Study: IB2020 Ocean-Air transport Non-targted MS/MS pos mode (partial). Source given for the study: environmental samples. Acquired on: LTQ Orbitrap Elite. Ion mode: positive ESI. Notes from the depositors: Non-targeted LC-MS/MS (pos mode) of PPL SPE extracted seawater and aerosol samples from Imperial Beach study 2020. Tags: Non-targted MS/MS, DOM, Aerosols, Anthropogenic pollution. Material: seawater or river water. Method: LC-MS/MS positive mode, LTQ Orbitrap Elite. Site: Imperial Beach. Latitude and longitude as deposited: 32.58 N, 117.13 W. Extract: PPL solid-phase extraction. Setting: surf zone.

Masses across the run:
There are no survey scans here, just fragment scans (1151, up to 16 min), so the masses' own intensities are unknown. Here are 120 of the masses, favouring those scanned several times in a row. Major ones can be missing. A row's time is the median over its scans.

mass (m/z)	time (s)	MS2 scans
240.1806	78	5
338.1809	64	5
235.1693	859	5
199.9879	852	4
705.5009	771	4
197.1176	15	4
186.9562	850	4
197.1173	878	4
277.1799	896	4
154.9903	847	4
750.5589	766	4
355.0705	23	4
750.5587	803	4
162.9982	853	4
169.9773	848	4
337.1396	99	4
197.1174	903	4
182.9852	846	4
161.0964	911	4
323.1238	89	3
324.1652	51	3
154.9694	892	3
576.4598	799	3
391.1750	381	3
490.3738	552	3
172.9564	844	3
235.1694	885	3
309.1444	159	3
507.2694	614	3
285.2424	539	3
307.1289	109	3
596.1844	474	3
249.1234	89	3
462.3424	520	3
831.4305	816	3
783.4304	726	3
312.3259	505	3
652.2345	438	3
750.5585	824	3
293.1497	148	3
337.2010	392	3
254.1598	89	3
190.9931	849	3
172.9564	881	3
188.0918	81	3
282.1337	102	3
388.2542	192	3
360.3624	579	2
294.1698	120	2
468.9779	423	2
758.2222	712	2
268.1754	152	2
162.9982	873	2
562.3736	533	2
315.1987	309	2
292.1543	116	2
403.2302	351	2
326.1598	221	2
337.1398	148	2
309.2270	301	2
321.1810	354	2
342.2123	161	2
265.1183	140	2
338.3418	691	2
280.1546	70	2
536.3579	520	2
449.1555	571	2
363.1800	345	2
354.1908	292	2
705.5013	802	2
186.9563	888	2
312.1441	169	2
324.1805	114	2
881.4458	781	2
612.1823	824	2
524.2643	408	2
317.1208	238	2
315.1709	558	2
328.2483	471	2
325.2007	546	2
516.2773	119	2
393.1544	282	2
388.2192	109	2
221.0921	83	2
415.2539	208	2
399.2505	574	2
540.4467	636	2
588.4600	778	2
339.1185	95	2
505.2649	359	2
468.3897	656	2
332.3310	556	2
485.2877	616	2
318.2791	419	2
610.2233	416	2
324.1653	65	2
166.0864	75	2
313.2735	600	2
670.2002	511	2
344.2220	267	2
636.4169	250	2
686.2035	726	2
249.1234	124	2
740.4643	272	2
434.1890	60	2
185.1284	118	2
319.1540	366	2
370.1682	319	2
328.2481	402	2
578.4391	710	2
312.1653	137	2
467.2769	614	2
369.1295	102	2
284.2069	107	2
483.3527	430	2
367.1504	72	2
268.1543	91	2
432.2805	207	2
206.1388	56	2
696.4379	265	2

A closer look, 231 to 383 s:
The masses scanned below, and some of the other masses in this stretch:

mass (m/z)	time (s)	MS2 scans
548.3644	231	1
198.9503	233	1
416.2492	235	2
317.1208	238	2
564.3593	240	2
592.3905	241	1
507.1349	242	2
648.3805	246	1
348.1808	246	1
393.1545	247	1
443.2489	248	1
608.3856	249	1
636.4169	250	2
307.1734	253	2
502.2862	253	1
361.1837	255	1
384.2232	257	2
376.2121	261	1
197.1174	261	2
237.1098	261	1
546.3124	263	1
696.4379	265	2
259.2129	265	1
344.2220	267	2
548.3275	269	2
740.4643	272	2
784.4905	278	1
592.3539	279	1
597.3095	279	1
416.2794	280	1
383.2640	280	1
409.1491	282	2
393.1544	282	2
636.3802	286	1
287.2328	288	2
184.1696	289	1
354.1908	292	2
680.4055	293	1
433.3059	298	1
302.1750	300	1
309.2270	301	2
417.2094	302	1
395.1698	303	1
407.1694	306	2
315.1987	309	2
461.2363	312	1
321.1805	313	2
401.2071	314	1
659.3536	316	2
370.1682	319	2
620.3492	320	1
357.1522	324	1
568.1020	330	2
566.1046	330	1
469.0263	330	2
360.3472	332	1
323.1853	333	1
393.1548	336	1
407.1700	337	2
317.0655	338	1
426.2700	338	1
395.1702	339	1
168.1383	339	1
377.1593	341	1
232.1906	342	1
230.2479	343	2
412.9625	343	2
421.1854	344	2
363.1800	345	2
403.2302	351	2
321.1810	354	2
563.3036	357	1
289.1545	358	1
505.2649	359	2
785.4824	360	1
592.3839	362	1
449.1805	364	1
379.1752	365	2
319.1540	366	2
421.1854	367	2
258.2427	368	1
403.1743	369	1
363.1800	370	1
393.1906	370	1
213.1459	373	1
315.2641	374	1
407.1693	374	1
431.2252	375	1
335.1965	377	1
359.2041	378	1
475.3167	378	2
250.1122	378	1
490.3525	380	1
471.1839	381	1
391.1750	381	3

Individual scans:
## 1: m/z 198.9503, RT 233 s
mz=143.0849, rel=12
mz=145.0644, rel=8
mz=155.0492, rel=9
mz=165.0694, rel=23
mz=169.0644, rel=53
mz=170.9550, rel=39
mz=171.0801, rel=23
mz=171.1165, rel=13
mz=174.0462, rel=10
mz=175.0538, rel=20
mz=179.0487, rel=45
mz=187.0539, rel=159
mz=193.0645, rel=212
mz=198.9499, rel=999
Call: Best ion formula, uncertain: C6H4BrN2O+. This ion alone may not settle the call.

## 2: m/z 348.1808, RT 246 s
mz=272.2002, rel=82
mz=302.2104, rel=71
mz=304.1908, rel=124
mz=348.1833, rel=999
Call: Best ion formula, uncertain: C19H26NO5+. A better scan would help confirm this. Estimated probability 0.70.
Peak assignments:
- 348.1833 C19H26NO5+ precursor
- 304.1908 C18H26NO3+

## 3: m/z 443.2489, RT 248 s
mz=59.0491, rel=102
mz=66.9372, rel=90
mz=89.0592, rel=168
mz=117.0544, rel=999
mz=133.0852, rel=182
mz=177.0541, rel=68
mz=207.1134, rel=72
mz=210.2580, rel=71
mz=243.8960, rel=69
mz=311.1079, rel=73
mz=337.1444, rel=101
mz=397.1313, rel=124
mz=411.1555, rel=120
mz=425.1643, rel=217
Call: C19H39O11+; most likely C19H38O11 as [M+H]+. No structure assigned. Estimated probability 0.73.
Structure candidates for C19H38O11 [M+H]+, most likely first:
- 0.44 O=C(O)CCOCCOCCOCCOCCOCCOCCOCCOCCO
- 0.07 COC(=O)COCCOCCOCCOCCOCCOCCOCCOCCO
- 0.49 other
Peak assignments:
- 177.0541 C10H9O3+
- 133.0852 C6H13O3+
- 117.0544 C5H9O3+
- 89.0592 C4H9O2+
- 59.0491 C3H7O+

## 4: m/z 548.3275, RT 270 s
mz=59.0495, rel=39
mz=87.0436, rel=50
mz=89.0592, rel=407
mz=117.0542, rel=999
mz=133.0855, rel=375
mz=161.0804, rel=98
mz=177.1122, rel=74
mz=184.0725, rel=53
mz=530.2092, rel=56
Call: Likely COC(=O)COCCOCCOCCOCCOCCOCCOCCOCCOCCOCCO (C23H46O13, [M+NH4]+). Estimated probability 0.72.
Structure candidates for C23H46O13 [M+NH4]+, most likely first:
- 0.72 COC(=O)COCCOCCOCCOCCOCCOCCOCCOCCOCCOCCO
- 0.04 O=C(O)CCOCCOCCOCCOCCOCCOCCOCCOCCOCCOCCO
- 0.24 other
Peak assignments:
- 177.1122 C8H17O4+ (piece *CCOCCOCCOCCO)
- 161.0804 C7H13O4+
- 133.0855 C6H13O3+ (piece *CCOCCOCCO)
- 117.0542 C5H9O3+
- 89.0592 C4H9O2+ (piece *CCOCCO)
- 87.0436 C4H7O2+

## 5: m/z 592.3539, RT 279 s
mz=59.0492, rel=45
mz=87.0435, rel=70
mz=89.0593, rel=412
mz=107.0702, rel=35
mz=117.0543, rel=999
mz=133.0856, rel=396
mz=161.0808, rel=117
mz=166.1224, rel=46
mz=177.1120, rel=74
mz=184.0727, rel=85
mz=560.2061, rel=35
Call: Likely COC(=O)COCCOCCOCCOCCOCCOCCOCCOCCOCCOCCOCCO (C25H50O14, [M+NH4]+). Estimated probability 0.72. Class: Carboxylic acids and derivatives.
Structure candidates for C25H50O14 [M+NH4]+, most likely first:
- 0.72 COC(=O)COCCOCCOCCOCCOCCOCCOCCOCCOCCOCCOCCO
- 0.28 other
Peak assignments:
- 177.1120 C8H17O4+ (piece *CCOCCOCCOCCO)
- 166.1224 C10H16NO+
- 161.0808 C7H13O4+
- 133.0856 C6H13O3+ (piece *CCOCCOCCO)
- 117.0543 C5H9O3+
- 89.0593 C4H9O2+ (piece *CCOCCO)
- 87.0435 C4H7O2+
- 59.0492 C3H7O+

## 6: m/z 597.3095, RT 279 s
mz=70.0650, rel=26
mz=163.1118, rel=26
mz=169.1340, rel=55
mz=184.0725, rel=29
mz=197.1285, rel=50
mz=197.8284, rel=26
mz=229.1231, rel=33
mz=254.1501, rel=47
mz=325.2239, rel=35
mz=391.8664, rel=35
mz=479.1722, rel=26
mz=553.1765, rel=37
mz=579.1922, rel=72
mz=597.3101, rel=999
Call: Appears at about the same time as scan 5, and the two masses fit one molecule, C25H50O14, as [M+NH4]+ there and [M+Na]+ here. From this scan alone: By mass alone: 70.0650 C4H8N+. Possible markers: 70.0650 (proline immonium).

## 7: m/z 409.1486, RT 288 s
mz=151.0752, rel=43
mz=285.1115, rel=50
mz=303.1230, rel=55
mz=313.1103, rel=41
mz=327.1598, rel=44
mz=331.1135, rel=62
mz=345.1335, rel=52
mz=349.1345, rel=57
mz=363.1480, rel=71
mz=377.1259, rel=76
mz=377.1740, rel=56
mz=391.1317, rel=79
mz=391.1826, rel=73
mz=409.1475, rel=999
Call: Best ion formula, uncertain: C20H25O9+. A better scan would help confirm this.

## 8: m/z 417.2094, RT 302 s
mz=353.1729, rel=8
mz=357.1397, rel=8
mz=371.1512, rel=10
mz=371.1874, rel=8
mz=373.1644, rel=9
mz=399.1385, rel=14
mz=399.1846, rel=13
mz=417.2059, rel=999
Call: The ion is C18H34NaO9+. This ion alone may not settle the call.

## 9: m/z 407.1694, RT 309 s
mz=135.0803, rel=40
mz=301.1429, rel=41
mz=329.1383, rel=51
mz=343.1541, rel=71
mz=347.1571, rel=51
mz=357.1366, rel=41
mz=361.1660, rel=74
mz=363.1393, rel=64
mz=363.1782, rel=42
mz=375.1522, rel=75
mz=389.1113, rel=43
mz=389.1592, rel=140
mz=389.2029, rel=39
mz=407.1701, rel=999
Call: C21H27O8+; most likely C21H26O8 as [M+H]+. No structure assigned. Estimated probability 0.75.
Peak assignments:
- 407.1701 C21H27O8+ precursor
- 389.1592 C21H25O7+
- 363.1782 C20H27O6+
- 329.1383 C19H21O5+
- 301.1429 C18H21O4+
- 135.0803 C9H11O+

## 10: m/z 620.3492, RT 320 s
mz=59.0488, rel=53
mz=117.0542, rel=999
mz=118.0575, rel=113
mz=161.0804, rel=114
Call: [M+NH4]+ of C26H50O15; best candidate, uncertain: COC(=O)COCCOCCOCCOCCOCCOCCOCCOCCOCCOCCOCC(=O)OC. Estimated probability 0.60. Class: Carboxylic acids and derivatives.
Structure candidates for C26H50O15 [M+NH4]+, most likely first:
- 0.60 COC(=O)COCCOCCOCCOCCOCCOCCOCCOCCOCCOCCOCC(=O)OC
- 0.04 O=C(O)CCOCCOCCOCCOCCOCCOCCOCCOCCOCCOCCOCCC(=O)O
- 0.36 other
Peak assignments:
- 161.0804 C7H13O4+
- 117.0542 C5H9O3+
- 59.0488 C3H7O+

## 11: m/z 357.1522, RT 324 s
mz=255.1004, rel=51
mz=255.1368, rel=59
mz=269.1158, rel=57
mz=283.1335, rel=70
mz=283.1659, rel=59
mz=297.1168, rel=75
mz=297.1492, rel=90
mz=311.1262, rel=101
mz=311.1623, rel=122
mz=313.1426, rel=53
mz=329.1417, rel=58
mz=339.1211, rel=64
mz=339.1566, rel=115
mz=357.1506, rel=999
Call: Reads as calcium adduct ion (CaC15H29N2O3S+). Estimated probability 0.53.

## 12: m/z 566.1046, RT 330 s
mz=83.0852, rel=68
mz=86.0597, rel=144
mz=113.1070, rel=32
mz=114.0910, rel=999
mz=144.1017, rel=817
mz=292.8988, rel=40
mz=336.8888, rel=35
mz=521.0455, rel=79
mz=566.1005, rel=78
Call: By mass alone: 144.1017 C7H14NO2+, 114.0910 C6H12NO+, 86.0597 C4H8NO+, 83.0852 C6H11+.

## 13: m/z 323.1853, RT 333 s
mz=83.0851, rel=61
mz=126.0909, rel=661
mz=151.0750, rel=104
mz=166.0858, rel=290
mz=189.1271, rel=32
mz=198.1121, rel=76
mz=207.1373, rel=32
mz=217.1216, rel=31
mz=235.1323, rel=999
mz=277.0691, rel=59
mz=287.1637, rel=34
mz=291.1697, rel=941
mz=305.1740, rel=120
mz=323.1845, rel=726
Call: The ion is C18H27O5+. A better scan would help confirm this.

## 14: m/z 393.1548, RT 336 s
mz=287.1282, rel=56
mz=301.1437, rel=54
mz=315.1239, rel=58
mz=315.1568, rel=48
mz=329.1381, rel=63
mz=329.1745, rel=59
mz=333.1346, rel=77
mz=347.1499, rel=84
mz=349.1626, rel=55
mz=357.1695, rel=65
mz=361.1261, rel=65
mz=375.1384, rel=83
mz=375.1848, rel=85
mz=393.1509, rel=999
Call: Best ion formula, uncertain: C20H25O8+.

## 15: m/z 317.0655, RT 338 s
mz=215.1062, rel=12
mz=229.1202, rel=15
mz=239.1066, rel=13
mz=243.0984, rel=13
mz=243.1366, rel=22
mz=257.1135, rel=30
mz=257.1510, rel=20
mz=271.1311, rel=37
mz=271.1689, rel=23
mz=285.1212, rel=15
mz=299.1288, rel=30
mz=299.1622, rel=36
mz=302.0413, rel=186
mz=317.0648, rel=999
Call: The ion is C16H13O7+.

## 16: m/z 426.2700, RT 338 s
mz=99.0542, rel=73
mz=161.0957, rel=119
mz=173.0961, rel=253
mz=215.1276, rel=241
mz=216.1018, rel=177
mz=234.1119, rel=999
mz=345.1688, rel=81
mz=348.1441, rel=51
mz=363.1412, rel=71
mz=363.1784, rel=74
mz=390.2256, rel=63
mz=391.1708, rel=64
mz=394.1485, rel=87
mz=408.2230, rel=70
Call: Best ion formula, uncertain: C19H40NO9+. A better scan would help confirm this. Estimated probability 0.87.
Peak assignments:
- 234.1119 C13H16NO3+
- 216.1018 C13H14NO2+
- 215.1276 C11H19O4+
- 173.0961 C12H13O+
- 161.0957 C11H13O+

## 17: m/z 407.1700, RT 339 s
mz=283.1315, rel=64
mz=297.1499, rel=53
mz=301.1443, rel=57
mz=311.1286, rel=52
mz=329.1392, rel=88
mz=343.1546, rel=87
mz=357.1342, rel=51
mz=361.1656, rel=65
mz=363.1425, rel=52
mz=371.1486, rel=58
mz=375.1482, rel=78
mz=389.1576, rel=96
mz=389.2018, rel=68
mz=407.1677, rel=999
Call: The ion is C21H27O8+.

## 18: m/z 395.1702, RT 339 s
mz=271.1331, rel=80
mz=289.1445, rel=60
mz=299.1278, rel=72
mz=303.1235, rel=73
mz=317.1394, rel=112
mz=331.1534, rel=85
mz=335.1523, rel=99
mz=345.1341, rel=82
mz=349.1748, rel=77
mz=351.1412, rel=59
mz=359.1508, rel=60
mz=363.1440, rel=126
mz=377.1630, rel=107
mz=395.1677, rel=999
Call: The ion is C20H27O8+. A better scan would help confirm this.

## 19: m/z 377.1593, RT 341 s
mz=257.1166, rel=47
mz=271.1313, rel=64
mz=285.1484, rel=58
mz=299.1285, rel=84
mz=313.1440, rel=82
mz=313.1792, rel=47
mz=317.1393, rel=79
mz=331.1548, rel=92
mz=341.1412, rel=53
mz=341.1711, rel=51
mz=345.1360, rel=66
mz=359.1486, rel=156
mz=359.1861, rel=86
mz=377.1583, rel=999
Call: C20H25O7+; most likely C20H24O7 as [M+H]+. No structure assigned.

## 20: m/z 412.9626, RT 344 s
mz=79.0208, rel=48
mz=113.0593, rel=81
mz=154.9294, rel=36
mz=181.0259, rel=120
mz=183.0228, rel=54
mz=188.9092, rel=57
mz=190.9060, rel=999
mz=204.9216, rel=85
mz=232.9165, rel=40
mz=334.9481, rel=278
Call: Reads as inorganic or metal-containing ion. Estimated probability 0.80.

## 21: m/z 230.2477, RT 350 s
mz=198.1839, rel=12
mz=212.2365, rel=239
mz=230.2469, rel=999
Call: C14H32NO+; most likely C14H31NO as [M+H]+. No structure assigned. Estimated probability 0.82.
Peak assignments:
- 230.2469 C14H32NO+ precursor
- 212.2365 C14H30N+

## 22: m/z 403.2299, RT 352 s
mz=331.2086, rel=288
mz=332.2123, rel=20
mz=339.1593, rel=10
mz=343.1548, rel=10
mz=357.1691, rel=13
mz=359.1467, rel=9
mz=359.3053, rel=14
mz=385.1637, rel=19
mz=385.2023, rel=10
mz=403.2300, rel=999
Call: The ion is C18H36NaO8+. A better scan would help confirm this. Estimated probability 0.93.
Peak assignments:
- 403.2300 C18H36NaO8+ precursor
- 331.2086 C15H32NaO6+

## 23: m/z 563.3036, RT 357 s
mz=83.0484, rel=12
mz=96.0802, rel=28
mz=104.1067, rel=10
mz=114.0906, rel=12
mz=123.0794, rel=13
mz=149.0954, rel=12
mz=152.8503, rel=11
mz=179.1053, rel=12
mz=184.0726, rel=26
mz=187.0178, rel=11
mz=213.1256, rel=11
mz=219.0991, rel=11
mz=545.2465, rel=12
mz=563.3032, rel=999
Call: By mass alone: 149.0954 C10H13O+, 114.0906 C6H12NO+, 104.1067 C5H14NO+, 96.0802 C6H10N+, 83.0484 C5H7O+. Possible markers: 104.1067 (choline).

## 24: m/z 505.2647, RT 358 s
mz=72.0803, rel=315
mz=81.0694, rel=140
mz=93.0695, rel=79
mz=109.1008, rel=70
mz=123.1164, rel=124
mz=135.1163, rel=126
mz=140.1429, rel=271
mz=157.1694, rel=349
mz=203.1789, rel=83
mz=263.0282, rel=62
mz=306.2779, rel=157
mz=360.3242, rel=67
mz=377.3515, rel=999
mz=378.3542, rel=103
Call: Best ion formula, uncertain: C25H37N4O7+. The call may need more than this one scan. Estimated probability 0.54.
Peak assignments:
- 263.0282 C11H7N2O6+
- 203.1789 C15H23+
- 157.1694 C9H21N2+
- 140.1429 C9H18N+
- 135.1163 C10H15+
- 123.1164 C9H15+
- 109.1008 C8H13+
- 93.0695 C7H9+
- 81.0694 C6H9+
- 72.0803 C4H10N+

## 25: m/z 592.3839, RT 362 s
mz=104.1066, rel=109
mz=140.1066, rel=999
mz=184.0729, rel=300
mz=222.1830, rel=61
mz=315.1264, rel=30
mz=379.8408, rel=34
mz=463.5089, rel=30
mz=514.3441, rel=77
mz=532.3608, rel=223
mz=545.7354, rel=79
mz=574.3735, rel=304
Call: Ranked ion formulas (unconfirmed): C33H54NO8+, score 0.95. If C33H54NO8+: fragments: 574.3735 C33H52NO7+, 532.3608 C31H50NO6+, 140.1066 C8H14NO+, 104.1066 C5H14NO+. Precursor loses C2H4O2 to 532.3608.

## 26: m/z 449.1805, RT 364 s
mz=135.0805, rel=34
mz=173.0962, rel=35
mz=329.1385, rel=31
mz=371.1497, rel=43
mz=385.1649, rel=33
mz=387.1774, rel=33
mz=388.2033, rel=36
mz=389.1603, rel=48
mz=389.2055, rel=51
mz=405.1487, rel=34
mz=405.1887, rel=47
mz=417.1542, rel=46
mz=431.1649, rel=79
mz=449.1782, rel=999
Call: The ion is C23H29O9+. Estimated probability 0.93.
Peak assignments:
- 449.1782 C23H29O9+ precursor
- 417.1542 C22H25O8+
- 405.1887 C22H29O7+
- 173.0962 C12H13O+
- 135.0805 C9H11O+

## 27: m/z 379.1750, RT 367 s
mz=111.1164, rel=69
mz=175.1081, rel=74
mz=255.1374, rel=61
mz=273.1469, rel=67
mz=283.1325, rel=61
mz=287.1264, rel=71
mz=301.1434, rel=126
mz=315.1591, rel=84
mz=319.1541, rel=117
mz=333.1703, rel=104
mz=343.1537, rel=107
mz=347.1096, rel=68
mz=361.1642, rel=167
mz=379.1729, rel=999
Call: C20H27O7+; most likely C20H26O7 as [M+H]+. No structure assigned. Estimated probability 0.87.
Peak assignments:
- 379.1729 C20H27O7+ precursor
- 361.1642 C20H25O6+
- 343.1537 C20H23O5+
- 315.1591 C19H23O4+
- 301.1434 C18H21O4+
- 287.1264 C17H19O4+
- 283.1325 C18H19O3+
- 273.1469 C17H21O3+
- 255.1374 C17H19O2+
- 111.1164 C8H15+

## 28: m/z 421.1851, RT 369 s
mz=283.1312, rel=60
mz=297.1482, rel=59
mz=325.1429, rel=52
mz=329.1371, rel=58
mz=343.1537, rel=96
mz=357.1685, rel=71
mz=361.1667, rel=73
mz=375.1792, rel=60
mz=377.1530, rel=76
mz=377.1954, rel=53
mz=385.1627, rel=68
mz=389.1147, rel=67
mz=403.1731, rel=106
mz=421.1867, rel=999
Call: C22H29O8+; most likely C22H28O8 as [M+H]+. No structure assigned. Estimated probability 0.74.
Peak assignments:
- 421.1867 C22H29O8+ precursor
- 403.1731 C22H27O7+
- 385.1627 C22H25O6+
- 377.1954 C21H29O6+
- 375.1792 C21H27O6+
- 357.1685 C21H25O5+
- 343.1537 C20H23O5+
- 329.1371 C19H21O5+
- 325.1429 C20H21O4+
- 297.1482 C19H21O3+
- 283.1312 C18H19O3+

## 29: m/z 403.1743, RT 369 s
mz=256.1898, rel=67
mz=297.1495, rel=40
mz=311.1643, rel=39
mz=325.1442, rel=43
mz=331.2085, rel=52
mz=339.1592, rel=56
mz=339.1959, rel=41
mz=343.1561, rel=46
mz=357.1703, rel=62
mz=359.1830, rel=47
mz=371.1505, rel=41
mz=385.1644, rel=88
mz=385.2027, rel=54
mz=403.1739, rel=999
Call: Best ion formula, uncertain: C22H27O7+. The call may need more than this one scan.

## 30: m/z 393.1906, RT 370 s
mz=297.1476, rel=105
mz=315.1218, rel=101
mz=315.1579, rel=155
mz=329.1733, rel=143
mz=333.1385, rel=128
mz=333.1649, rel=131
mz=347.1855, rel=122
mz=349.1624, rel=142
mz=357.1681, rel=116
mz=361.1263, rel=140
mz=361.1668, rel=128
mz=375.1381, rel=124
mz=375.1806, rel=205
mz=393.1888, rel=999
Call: The ion is C21H29O7+. Estimated probability 0.99.
Structure candidates for C21H28O7 [M+H]+, most likely first:
- 0.14 COC1=C(C)C2CC(=O)OC3C(O)C4C(C)CC(O)C(=O)C4(C)C(C1=O)C23C
- 0.09 COC1=CC(=O)C2CC3OC(=O)CC4C(C)C(OC)C(O)C(C2(C)C1=O)C34C
- 0.08 COC1=CC(C)C2CC3OC(=O)CC4C(C)(O)C(O)C(=O)C(C2(C)C1=O)C34C
- 0.08 COC1=CC(C)C2CC3OC(=O)CC4C(C)(O)C(=O)C(O)C(C2(C)C1=O)C34C
- 0.61 other
Peak assignments:
- 393.1888 C21H29O7+ precursor
- 357.1681 C21H25O5+
- 329.1733 C20H25O4+
- 315.1579 C19H23O4+
- 315.1218 C18H19O5+
- 297.1476 C19H21O3+

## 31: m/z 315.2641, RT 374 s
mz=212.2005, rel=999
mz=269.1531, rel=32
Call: Likely 2-[3-(decanoylamino)propyl-dimethylazaniumyl]acetate, CCCCCCCCCC(=O)NCCC[N+](C)(C)CC(=O)[O-] (C17H34N2O3, [M+H]+). Estimated probability 0.72.
Structure candidates for C17H34N2O3 [M+H]+, most likely first:
- 0.72 2-[3-(decanoylamino)propyl-dimethylazaniumyl]acetate, CCCCCCCCCC(=O)NCCC[N+](C)(C)CC(=O)[O-]
- 0.28 other
Peak assignments:
- 212.2005 C13H26NO+ (piece *CCCNC(=O)CCCCCCCCC)

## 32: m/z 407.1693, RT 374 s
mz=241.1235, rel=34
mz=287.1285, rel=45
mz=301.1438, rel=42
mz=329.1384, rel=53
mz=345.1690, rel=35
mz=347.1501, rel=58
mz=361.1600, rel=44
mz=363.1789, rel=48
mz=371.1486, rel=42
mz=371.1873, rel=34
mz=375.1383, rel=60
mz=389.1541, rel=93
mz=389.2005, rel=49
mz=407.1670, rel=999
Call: The ion is C21H27O8+. A better scan would help confirm this.

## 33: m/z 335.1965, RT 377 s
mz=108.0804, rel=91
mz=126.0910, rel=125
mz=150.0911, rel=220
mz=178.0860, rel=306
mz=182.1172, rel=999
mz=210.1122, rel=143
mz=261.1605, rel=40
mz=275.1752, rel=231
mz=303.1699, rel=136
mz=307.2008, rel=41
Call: C18H27N2O4+; most likely C18H26N2O4 as [M+H]+. No structure assigned. Estimated probability 0.85.
Peak assignments:
- 307.2008 C17H27N2O3+
- 303.1699 C17H23N2O3+
- 275.1752 C16H23N2O2+
- 210.1122 C11H16NO3+
- 182.1172 C10H16NO2+
- 178.0860 C10H12NO2+
- 150.0911 C9H12NO+
- 126.0910 C7H12NO+
- 108.0804 C7H10N+

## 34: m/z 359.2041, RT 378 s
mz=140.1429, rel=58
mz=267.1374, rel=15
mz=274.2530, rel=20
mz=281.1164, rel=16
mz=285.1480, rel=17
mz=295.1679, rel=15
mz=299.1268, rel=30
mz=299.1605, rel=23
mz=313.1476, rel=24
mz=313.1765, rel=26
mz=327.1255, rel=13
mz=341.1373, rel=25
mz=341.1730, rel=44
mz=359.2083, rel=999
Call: By mass alone: 140.1429 C9H18N+.

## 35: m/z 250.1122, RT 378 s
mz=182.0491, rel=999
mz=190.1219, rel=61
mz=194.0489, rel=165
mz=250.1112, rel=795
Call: Likely N-(3-methylbut-2-enyl)-2-methylsulfanyl-7H-purin-6-amine, CSc1nc(NCC=C(C)C)c2[nH]cnc2n1 (C11H15N5S, [M+H]+). Estimated probability 0.75.
Structure candidates for C11H15N5S [M+H]+, most likely first:
- 0.75 N-(3-methylbut-2-enyl)-2-methylsulfanyl-7H-purin-6-amine, CSc1nc(NCC=C(C)C)c2[nH]cnc2n1
- 0.25 other
Peak assignments:
- 250.1112 C11H16N5S+ precursor
- 194.0489 C7H8N5S+ (piece *CNc1nc(SC)nc2nc[nH]c12)
- 182.0491 C6H8N5S+ (piece *Nc1nc(SC)nc2nc[nH]c12)

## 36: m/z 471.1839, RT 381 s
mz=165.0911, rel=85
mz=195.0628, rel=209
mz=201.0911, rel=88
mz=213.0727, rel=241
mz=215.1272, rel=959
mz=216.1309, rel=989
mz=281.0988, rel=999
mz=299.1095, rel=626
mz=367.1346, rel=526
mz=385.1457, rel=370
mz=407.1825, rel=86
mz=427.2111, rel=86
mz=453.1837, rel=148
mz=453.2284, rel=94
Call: No confident match or formula.

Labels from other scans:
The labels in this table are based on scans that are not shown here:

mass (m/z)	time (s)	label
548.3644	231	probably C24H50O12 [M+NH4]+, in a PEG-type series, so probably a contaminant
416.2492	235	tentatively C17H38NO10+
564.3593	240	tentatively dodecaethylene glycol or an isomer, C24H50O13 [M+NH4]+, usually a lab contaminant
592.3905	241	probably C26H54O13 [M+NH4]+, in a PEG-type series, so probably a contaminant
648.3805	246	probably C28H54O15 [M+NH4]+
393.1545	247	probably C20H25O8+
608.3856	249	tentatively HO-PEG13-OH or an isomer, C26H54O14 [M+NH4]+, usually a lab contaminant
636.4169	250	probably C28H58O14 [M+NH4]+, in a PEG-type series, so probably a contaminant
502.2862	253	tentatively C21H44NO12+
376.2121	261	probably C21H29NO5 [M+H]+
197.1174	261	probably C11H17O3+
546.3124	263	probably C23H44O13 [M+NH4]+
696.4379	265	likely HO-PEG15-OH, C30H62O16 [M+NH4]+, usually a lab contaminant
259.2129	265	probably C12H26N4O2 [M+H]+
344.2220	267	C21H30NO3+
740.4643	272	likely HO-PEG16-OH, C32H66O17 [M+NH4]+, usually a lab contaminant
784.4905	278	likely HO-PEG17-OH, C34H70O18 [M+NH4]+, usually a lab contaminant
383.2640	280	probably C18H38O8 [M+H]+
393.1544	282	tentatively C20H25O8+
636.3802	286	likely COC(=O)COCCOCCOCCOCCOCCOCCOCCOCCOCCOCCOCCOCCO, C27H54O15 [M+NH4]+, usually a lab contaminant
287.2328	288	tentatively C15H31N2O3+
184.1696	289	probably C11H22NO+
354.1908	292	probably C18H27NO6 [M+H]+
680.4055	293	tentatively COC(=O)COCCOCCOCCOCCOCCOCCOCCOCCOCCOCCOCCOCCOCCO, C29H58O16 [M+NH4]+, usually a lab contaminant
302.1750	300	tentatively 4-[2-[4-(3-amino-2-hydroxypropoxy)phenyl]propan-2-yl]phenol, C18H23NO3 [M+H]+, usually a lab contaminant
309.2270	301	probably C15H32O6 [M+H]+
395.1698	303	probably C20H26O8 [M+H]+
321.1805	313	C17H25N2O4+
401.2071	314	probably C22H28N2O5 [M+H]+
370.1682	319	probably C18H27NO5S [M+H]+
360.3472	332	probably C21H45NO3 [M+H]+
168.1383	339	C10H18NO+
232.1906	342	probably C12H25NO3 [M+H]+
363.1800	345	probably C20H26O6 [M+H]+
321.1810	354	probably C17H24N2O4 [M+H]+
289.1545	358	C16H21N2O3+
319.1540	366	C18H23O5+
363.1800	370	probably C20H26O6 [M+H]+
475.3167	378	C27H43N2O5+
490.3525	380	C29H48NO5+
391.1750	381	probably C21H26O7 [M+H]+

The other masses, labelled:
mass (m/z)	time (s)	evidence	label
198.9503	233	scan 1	tentatively C6H4BrN2O+
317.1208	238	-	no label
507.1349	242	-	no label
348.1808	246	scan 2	tentatively C19H26NO5+
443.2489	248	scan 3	probably C19H38O11 [M+H]+
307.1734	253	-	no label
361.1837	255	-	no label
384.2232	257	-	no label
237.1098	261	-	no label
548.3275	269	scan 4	likely COC(=O)COCCOCCOCCOCCOCCOCCOCCOCCOCCOCCO, C23H46O13 [M+NH4]+, usually a lab contaminant
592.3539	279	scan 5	likely COC(=O)COCCOCCOCCOCCOCCOCCOCCOCCOCCOCCOCCO, C25H50O14 [M+NH4]+, usually a lab contaminant
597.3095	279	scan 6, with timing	probably [M+Na]+ of the molecule that gives 592.3539 (likely COC(=O)COCCOCCOCCOCCOCCOCCOCCOCCOCCOCCOCCO), usually a lab contaminant
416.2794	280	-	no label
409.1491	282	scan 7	tentatively C20H25O9+
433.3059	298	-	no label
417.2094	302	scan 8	probably C18H34NaO9+
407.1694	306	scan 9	probably C21H26O8 [M+H]+
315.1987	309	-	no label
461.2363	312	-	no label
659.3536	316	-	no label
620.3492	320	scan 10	tentatively COC(=O)COCCOCCOCCOCCOCCOCCOCCOCCOCCOCCOCC(=O)OC, C26H50O15 [M+NH4]+, usually a lab contaminant
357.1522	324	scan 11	probably a calcium adduct ion
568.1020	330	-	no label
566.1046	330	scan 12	no label
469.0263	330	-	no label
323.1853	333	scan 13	probably C18H27O5+
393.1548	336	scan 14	tentatively C20H25O8+
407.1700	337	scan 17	probably C21H27O8+
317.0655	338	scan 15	probably C16H13O7+
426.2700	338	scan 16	tentatively C19H40NO9+
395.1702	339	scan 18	probably C20H27O8+
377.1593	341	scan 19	probably C20H24O7 [M+H]+
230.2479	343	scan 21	probably C14H31NO [M+H]+
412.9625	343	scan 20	probably an inorganic or metal-containing ion
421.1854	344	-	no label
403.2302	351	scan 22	probably C18H36NaO8+
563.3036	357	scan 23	no label
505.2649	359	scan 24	tentatively C25H37N4O7+
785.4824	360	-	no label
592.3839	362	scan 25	no label
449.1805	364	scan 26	C23H29O9+
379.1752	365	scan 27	probably C20H26O7 [M+H]+
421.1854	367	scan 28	probably C22H28O8 [M+H]+
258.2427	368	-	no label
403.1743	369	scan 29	tentatively C22H27O7+
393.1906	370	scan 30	C21H29O7+
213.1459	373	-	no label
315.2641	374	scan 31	likely 2-[3-(decanoylamino)propyl-dimethylazaniumyl]acetate, C17H34N2O3 [M+H]+, usually a lab contaminant
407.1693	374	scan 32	probably C21H27O8+
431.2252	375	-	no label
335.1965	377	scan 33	probably C18H26N2O4 [M+H]+
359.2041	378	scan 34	no label
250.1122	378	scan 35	likely N-(3-methylbut-2-enyl)-2-methylsulfanyl-7H-purin-6-amine, C11H15N5S [M+H]+
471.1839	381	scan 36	no label

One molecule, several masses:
- At 279 s, 2 masses probably come from one molecule, likely COC(=O)COCCOCCOCCOCCOCCOCCOCCOCCOCCOCCOCCO (C25H50O14), usually a lab contaminant: 592.3539 [M+NH4]+ and 597.3095 [M+Na]+.